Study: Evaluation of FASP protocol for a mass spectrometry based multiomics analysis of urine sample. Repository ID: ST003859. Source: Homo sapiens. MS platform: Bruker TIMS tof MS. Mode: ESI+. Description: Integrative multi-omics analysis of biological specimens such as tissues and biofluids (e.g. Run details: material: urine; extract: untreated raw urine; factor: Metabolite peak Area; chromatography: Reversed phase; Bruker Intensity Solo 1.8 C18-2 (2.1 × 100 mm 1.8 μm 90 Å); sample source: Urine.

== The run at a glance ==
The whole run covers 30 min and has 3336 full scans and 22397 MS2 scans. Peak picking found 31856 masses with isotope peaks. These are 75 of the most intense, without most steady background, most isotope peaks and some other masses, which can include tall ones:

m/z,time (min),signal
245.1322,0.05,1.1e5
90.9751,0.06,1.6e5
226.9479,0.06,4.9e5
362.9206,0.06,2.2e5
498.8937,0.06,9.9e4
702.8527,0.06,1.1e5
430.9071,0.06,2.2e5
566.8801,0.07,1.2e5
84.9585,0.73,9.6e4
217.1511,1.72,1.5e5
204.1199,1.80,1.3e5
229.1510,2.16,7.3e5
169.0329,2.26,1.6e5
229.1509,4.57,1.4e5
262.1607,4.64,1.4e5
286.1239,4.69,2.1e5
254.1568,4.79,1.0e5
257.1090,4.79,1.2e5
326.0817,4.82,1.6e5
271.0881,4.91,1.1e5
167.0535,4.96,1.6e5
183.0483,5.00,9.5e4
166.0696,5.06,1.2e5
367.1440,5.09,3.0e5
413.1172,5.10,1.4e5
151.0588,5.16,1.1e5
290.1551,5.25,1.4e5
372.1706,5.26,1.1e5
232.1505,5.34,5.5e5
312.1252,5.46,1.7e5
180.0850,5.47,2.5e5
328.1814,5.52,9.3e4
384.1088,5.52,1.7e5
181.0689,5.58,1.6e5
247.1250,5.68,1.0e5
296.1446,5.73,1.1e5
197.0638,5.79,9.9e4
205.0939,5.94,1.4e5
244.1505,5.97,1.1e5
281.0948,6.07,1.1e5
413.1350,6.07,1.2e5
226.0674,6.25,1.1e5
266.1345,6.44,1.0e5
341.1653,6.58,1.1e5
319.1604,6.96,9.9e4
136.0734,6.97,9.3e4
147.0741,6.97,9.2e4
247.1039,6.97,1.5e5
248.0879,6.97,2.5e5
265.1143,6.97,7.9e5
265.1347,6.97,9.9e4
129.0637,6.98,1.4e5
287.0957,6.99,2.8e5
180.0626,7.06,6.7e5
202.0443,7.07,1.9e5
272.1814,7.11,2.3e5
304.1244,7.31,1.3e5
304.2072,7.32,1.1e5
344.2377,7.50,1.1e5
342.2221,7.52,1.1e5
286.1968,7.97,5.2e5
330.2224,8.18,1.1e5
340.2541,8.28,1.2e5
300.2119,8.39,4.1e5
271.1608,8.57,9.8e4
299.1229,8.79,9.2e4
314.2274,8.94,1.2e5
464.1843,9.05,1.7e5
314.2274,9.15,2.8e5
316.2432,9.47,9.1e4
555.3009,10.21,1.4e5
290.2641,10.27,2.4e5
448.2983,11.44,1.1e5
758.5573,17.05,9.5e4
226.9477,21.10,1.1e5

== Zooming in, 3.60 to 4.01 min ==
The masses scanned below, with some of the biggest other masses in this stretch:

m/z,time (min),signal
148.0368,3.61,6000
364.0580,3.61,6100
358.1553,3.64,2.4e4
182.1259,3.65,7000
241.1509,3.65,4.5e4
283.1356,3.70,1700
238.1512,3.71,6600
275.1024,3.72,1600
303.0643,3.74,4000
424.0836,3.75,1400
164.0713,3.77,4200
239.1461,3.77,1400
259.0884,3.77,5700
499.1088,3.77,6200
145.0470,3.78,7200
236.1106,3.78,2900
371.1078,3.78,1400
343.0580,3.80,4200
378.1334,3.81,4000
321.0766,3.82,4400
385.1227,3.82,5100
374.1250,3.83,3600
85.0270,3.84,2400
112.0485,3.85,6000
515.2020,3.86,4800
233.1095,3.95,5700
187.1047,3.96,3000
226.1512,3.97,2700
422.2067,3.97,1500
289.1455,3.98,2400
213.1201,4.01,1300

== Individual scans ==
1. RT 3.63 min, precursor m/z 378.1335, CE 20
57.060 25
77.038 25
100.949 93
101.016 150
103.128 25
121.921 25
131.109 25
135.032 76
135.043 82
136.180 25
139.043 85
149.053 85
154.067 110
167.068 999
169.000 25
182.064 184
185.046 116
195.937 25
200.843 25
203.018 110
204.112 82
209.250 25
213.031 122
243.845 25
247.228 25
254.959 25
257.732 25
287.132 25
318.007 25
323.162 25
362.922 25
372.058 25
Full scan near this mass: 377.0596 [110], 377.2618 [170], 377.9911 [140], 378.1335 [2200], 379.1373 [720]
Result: Ion formula probably C15H24NO10+. This scan alone may not settle the call.
Assigned peaks: 203.018 C7H7O7+ | 182.064 C5H12NO6+ | 167.068 C9H11O3+ | 135.043 C8H7O2+

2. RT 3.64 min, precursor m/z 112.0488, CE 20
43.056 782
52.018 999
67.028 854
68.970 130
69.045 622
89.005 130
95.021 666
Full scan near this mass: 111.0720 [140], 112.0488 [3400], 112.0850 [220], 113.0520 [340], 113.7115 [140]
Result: [M+H]+ of C4H5N3O; best candidate, uncertain: Cytosine, N=c1ccnc(O)[nH]1. Class: Diazines. This scan alone may not settle the call.
Structure candidates for C4H5N3O [M+H]+, most likely first: 60% Cytosine, N=c1ccnc(O)[nH]1 | 40% something else
Assigned peaks: 69.045 C3H5N2+ | 67.028 C3H3N2+ | 52.018 C3H2N+

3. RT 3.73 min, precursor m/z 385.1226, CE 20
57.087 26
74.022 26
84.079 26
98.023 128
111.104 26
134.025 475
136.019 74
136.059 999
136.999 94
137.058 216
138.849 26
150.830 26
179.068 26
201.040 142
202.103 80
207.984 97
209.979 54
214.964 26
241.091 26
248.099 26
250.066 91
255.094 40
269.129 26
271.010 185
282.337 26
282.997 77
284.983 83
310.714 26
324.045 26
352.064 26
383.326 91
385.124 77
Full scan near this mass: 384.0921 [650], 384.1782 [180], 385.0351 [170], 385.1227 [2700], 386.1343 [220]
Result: [M+H]+ of C14H20N6O5S; best candidate, uncertain: S-adenosylhomocysteine, Nc1ncnc2c1ncn2C1OC(CSCCC(N)C(=O)O)C(O)C1O. This scan alone may not settle the call.
Structure candidates for C14H20N6O5S [M+H]+, most likely first: 54% S-adenosylhomocysteine, Nc1ncnc2c1ncn2C1OC(CSCCC(N)C(=O)O)C(O)C1O | 46% something else
Assigned peaks: 385.124 precursor | 271.010 C8H7N4O5S+ | 250.066 C11H12N3O2S+ | 136.059 C4H10NO4+ | 98.023 C4H4NO2+

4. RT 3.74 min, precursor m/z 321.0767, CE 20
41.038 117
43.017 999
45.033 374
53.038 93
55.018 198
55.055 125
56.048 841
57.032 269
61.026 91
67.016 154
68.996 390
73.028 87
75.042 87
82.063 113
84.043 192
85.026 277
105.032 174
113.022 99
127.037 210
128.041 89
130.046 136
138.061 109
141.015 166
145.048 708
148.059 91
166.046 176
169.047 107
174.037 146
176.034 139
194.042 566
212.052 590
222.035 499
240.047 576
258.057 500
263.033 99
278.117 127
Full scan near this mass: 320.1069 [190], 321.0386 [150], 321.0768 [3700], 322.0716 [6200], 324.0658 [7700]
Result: Ion formula probably C12H17O10+. This scan alone may not settle the call.
Assigned peaks: 169.047 C8H9O4+ | 145.048 C6H9O4+ | 127.037 C6H7O3+ | 113.022 C5H5O3+ | 105.032 C7H5O+ | 85.026 C4H5O2+ | 75.042 C3H7O2+ | 73.028 C3H5O2+ | 68.996 C3HO2+ | 67.016 C4H3O+ | 61.026 C2H5O2+ | 57.032 C3H5O+ | 55.055 C4H7+ | 55.018 C3H3O+ | 53.038 C4H5+ | 45.033 C2H5O+ | 43.017 C2H3O+ | 41.038 C3H5+

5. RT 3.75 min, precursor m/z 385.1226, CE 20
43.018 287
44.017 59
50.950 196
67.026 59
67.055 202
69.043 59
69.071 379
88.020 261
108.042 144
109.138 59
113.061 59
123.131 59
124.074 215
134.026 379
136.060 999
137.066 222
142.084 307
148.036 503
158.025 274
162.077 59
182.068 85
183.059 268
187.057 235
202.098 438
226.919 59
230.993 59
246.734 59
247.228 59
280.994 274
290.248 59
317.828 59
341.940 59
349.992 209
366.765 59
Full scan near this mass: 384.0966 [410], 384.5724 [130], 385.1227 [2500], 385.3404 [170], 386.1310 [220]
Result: [M+H]+ of C14H20N6O5S, probably S-adenosylhomocysteine, Nc1ncnc2c1ncn2C1OC(CSCCC(N)C(=O)O)C(O)C1O. This scan alone may not settle the call.
Structure candidates for C14H20N6O5S [M+H]+, most likely first: 73% S-adenosylhomocysteine, Nc1ncnc2c1ncn2C1OC(CSCCC(N)C(=O)O)C(O)C1O | 6% C[S+](CC(N)C(=O)[O-])CC1OC(n2cnc3c(N)ncnc32)C(O)C1O | 4% Nc1ncnc2c1N=NC2C1OC(CSCCC(N)C(=O)O)C(O)C1O | 3% NC(CCS)C(=O)Nc1ncnc2c1ncn2C1OC(CO)C(O)C1O | 14% something else
Assigned peaks: 134.026 C4H8NO2S+ | 124.074 C7H10NO+ | 113.061 C6H9O2+ | 88.020 C3H6NS+ | 69.071 C5H9+ | 69.043 C3H5N2+ | 67.055 C5H7+ | 43.018 C2H3O+

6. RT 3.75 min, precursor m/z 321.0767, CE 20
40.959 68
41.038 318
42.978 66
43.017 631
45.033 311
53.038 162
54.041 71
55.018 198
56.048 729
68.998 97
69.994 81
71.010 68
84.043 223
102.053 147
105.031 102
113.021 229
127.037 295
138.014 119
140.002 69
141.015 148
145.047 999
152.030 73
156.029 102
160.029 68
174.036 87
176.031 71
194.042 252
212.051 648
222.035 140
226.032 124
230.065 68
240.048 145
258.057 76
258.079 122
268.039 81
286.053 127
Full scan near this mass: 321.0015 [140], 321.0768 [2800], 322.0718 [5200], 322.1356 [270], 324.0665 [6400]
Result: Ion formula probably C12H17O10+. This scan alone may not settle the call.
Assigned peaks: 145.047 C6H9O4+ | 127.037 C6H7O3+ | 68.998 C3HO2+ | 55.018 C3H3O+ | 53.038 C4H5+ | 45.033 C2H5O+ | 43.017 C2H3O+ | 41.038 C3H5+

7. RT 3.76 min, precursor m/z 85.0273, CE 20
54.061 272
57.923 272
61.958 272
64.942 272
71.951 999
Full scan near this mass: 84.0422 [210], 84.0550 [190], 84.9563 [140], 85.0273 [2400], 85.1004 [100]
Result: Ion formula probably C4H5O2+. This scan alone may not settle the call. Some main peaks are unassigned, so the spectrum may be mixed.

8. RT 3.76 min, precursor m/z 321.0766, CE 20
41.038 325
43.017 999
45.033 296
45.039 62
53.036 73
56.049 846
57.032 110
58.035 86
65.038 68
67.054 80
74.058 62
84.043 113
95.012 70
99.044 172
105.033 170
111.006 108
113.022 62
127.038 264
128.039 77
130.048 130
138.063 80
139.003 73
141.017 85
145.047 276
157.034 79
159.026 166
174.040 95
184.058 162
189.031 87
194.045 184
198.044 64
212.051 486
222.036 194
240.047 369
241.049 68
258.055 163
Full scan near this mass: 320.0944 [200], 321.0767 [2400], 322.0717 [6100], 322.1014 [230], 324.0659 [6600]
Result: Ion formula probably C12H17O10+. This scan alone may not settle the call.
Assigned peaks: 159.026 C6H7O5+ | 145.047 C6H9O4+ | 141.017 C6H5O4+ | 127.038 C6H7O3+ | 113.022 C5H5O3+ | 111.006 C5H3O3+ | 105.033 C7H5O+ | 99.044 C5H7O2+ | 95.012 C5H3O2+ | 67.054 C5H7+ | 65.038 C5H5+ | 57.032 C3H5O+ | 45.033 C2H5O+ | 43.017 C2H3O+ | 41.038 C3H5+

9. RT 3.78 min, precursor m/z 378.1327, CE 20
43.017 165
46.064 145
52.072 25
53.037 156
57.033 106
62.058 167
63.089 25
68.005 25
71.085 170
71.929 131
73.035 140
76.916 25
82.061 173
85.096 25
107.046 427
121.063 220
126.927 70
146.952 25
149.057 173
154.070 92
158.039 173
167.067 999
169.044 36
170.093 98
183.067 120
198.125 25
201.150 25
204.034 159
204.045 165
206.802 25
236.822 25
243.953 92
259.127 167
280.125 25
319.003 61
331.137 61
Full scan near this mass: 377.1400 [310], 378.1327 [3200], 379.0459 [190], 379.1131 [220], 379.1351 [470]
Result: Ion formula probably C15H24NO10+. This scan alone may not settle the call. Some main peaks are unassigned, so the spectrum may be mixed.

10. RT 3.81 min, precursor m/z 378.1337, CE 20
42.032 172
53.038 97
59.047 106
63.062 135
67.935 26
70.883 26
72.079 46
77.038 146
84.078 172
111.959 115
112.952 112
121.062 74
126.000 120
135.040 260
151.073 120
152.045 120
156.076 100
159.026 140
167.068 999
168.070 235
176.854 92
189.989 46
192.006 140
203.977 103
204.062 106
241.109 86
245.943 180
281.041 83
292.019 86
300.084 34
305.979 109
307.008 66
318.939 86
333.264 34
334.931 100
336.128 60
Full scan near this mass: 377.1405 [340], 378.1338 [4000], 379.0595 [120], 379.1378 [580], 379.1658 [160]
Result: Likely formula C15H20O10 ([M+NH4]+, ion C15H24NO10+). This scan alone may not settle the call.
Assigned peaks: 336.128 C13H22NO9+ | 167.068 C9H11O3+ | 151.073 C9H11O2+ | 121.062 C8H9O+ | 77.038 C6H5+ | 53.038 C4H5+

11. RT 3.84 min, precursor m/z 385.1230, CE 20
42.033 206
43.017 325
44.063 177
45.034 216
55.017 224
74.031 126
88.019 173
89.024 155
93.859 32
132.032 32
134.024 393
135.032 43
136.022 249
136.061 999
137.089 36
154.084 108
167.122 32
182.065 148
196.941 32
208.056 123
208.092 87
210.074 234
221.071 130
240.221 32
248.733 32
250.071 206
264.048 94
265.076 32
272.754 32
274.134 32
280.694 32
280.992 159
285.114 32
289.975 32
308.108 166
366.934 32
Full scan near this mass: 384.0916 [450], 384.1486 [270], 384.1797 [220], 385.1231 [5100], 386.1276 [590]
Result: Ion formula probably C14H21N6O5S+.
Structure candidates for C14H20N6O5S [M+H]+, most likely first: 26% S-adenosylhomocysteine, Nc1ncnc2c1ncn2C1OC(CSCCC(N)C(=O)O)C(O)C1O | 74% something else
Assigned peaks: 208.092 C6H14N3O5+ | 182.065 C6H8N5O2+ | 154.084 C8H12NO2+ | 134.024 C7H4NO2+ | 89.024 C3H5O3+ | 55.017 C3H3O+ | 45.034 C2H5O+ | 43.017 C2H3O+ | 42.033 C2H4N+

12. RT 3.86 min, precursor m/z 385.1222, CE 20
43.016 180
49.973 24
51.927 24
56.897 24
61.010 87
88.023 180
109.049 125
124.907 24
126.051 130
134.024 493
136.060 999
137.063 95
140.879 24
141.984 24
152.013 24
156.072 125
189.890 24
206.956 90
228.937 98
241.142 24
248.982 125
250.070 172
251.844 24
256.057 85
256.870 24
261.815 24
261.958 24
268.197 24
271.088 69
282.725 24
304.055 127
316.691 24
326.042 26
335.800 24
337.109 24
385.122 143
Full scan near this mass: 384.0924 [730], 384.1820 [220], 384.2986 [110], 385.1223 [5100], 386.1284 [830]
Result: [M+H]+ of C14H20N6O5S, probably S-adenosylhomocysteine, Nc1ncnc2c1ncn2C1OC(CSCCC(N)C(=O)O)C(O)C1O. Class: 5'-deoxyribonucleosides. This scan alone may not settle the call.
Structure candidates for C14H20N6O5S [M+H]+, most likely first: 87% S-adenosylhomocysteine, Nc1ncnc2c1ncn2C1OC(CSCCC(N)C(=O)O)C(O)C1O | 13% something else
Assigned peaks: 134.024 C7H4NO2+ | 88.023 C3H6NS+ | 61.010 C2H5S+

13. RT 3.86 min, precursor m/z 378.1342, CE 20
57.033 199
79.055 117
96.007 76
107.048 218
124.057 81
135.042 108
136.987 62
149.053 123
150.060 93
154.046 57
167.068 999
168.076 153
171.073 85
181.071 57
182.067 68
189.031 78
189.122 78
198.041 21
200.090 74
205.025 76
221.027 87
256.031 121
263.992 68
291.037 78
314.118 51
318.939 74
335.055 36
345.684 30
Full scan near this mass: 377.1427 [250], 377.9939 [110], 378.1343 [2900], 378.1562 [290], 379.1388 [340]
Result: Ion formula probably C15H24NO10+. This scan alone may not settle the call.
Assigned peaks: 291.037 C10H11O10+ | 256.031 C6H10NO10+ | 221.027 C7H9O8+ | 200.090 C9H14NO4+ | 182.067 C5H12NO6+ | 181.071 C6H13O6+ | 167.068 C9H11O3+ | 135.042 C8H7O2+ | 107.048 C7H7O+ | 79.055 C6H7+ | 57.033 C3H5O+

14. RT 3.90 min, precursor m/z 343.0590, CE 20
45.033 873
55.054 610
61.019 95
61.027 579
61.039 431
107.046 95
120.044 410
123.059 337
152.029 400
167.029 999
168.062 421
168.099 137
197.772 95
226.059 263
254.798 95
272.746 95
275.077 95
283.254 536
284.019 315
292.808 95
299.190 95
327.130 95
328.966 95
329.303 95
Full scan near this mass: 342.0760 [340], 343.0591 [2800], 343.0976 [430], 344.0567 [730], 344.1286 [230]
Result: Composition C12H16NaO10+; not identified further. This ion alone may not settle the call.
Assigned peaks: 275.077 C11H15O8+ | 167.029 C6H8NaO4+ | 107.046 C5H8NaO+ | 61.027 C2H5O2+ | 55.054 C4H7+ | 45.033 C2H5O+

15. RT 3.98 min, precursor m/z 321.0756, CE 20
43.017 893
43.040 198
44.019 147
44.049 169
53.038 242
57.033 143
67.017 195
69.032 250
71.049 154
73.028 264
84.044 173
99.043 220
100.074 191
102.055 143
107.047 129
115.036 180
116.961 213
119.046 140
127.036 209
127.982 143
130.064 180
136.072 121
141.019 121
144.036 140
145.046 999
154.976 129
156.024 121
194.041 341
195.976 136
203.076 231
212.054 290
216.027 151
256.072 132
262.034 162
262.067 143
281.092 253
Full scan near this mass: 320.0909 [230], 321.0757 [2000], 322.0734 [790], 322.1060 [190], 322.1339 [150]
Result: Ion formula probably C12H17O10+. This scan alone may not settle the call.

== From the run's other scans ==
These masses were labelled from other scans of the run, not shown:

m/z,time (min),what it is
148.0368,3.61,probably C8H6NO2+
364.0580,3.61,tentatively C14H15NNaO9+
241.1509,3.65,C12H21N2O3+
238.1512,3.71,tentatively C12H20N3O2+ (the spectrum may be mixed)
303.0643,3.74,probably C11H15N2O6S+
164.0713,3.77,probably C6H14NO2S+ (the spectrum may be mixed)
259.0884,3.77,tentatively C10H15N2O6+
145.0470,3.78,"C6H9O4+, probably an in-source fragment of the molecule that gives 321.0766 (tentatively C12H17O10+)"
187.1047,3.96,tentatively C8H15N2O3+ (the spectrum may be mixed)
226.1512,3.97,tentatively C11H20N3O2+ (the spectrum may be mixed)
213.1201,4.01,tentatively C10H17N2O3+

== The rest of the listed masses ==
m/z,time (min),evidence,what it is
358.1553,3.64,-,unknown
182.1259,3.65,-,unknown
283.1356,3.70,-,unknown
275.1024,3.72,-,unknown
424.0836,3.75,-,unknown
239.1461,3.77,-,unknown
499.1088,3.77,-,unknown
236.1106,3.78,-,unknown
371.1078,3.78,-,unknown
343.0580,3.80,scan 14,probably C12H16NaO10+
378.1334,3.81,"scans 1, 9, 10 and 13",probably C15H20O10 [M+NH4]+
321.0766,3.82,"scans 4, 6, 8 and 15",tentatively C12H17O10+
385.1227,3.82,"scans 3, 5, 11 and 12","likely S-adenosylhomocysteine, C14H20N6O5S [M+H]+"
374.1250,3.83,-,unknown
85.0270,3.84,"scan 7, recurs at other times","tentatively C4H5O2+ (the spectrum may be mixed) (perhaps background, or a peak's tail)"
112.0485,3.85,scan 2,"tentatively Cytosine, C4H5N3O [M+H]+"
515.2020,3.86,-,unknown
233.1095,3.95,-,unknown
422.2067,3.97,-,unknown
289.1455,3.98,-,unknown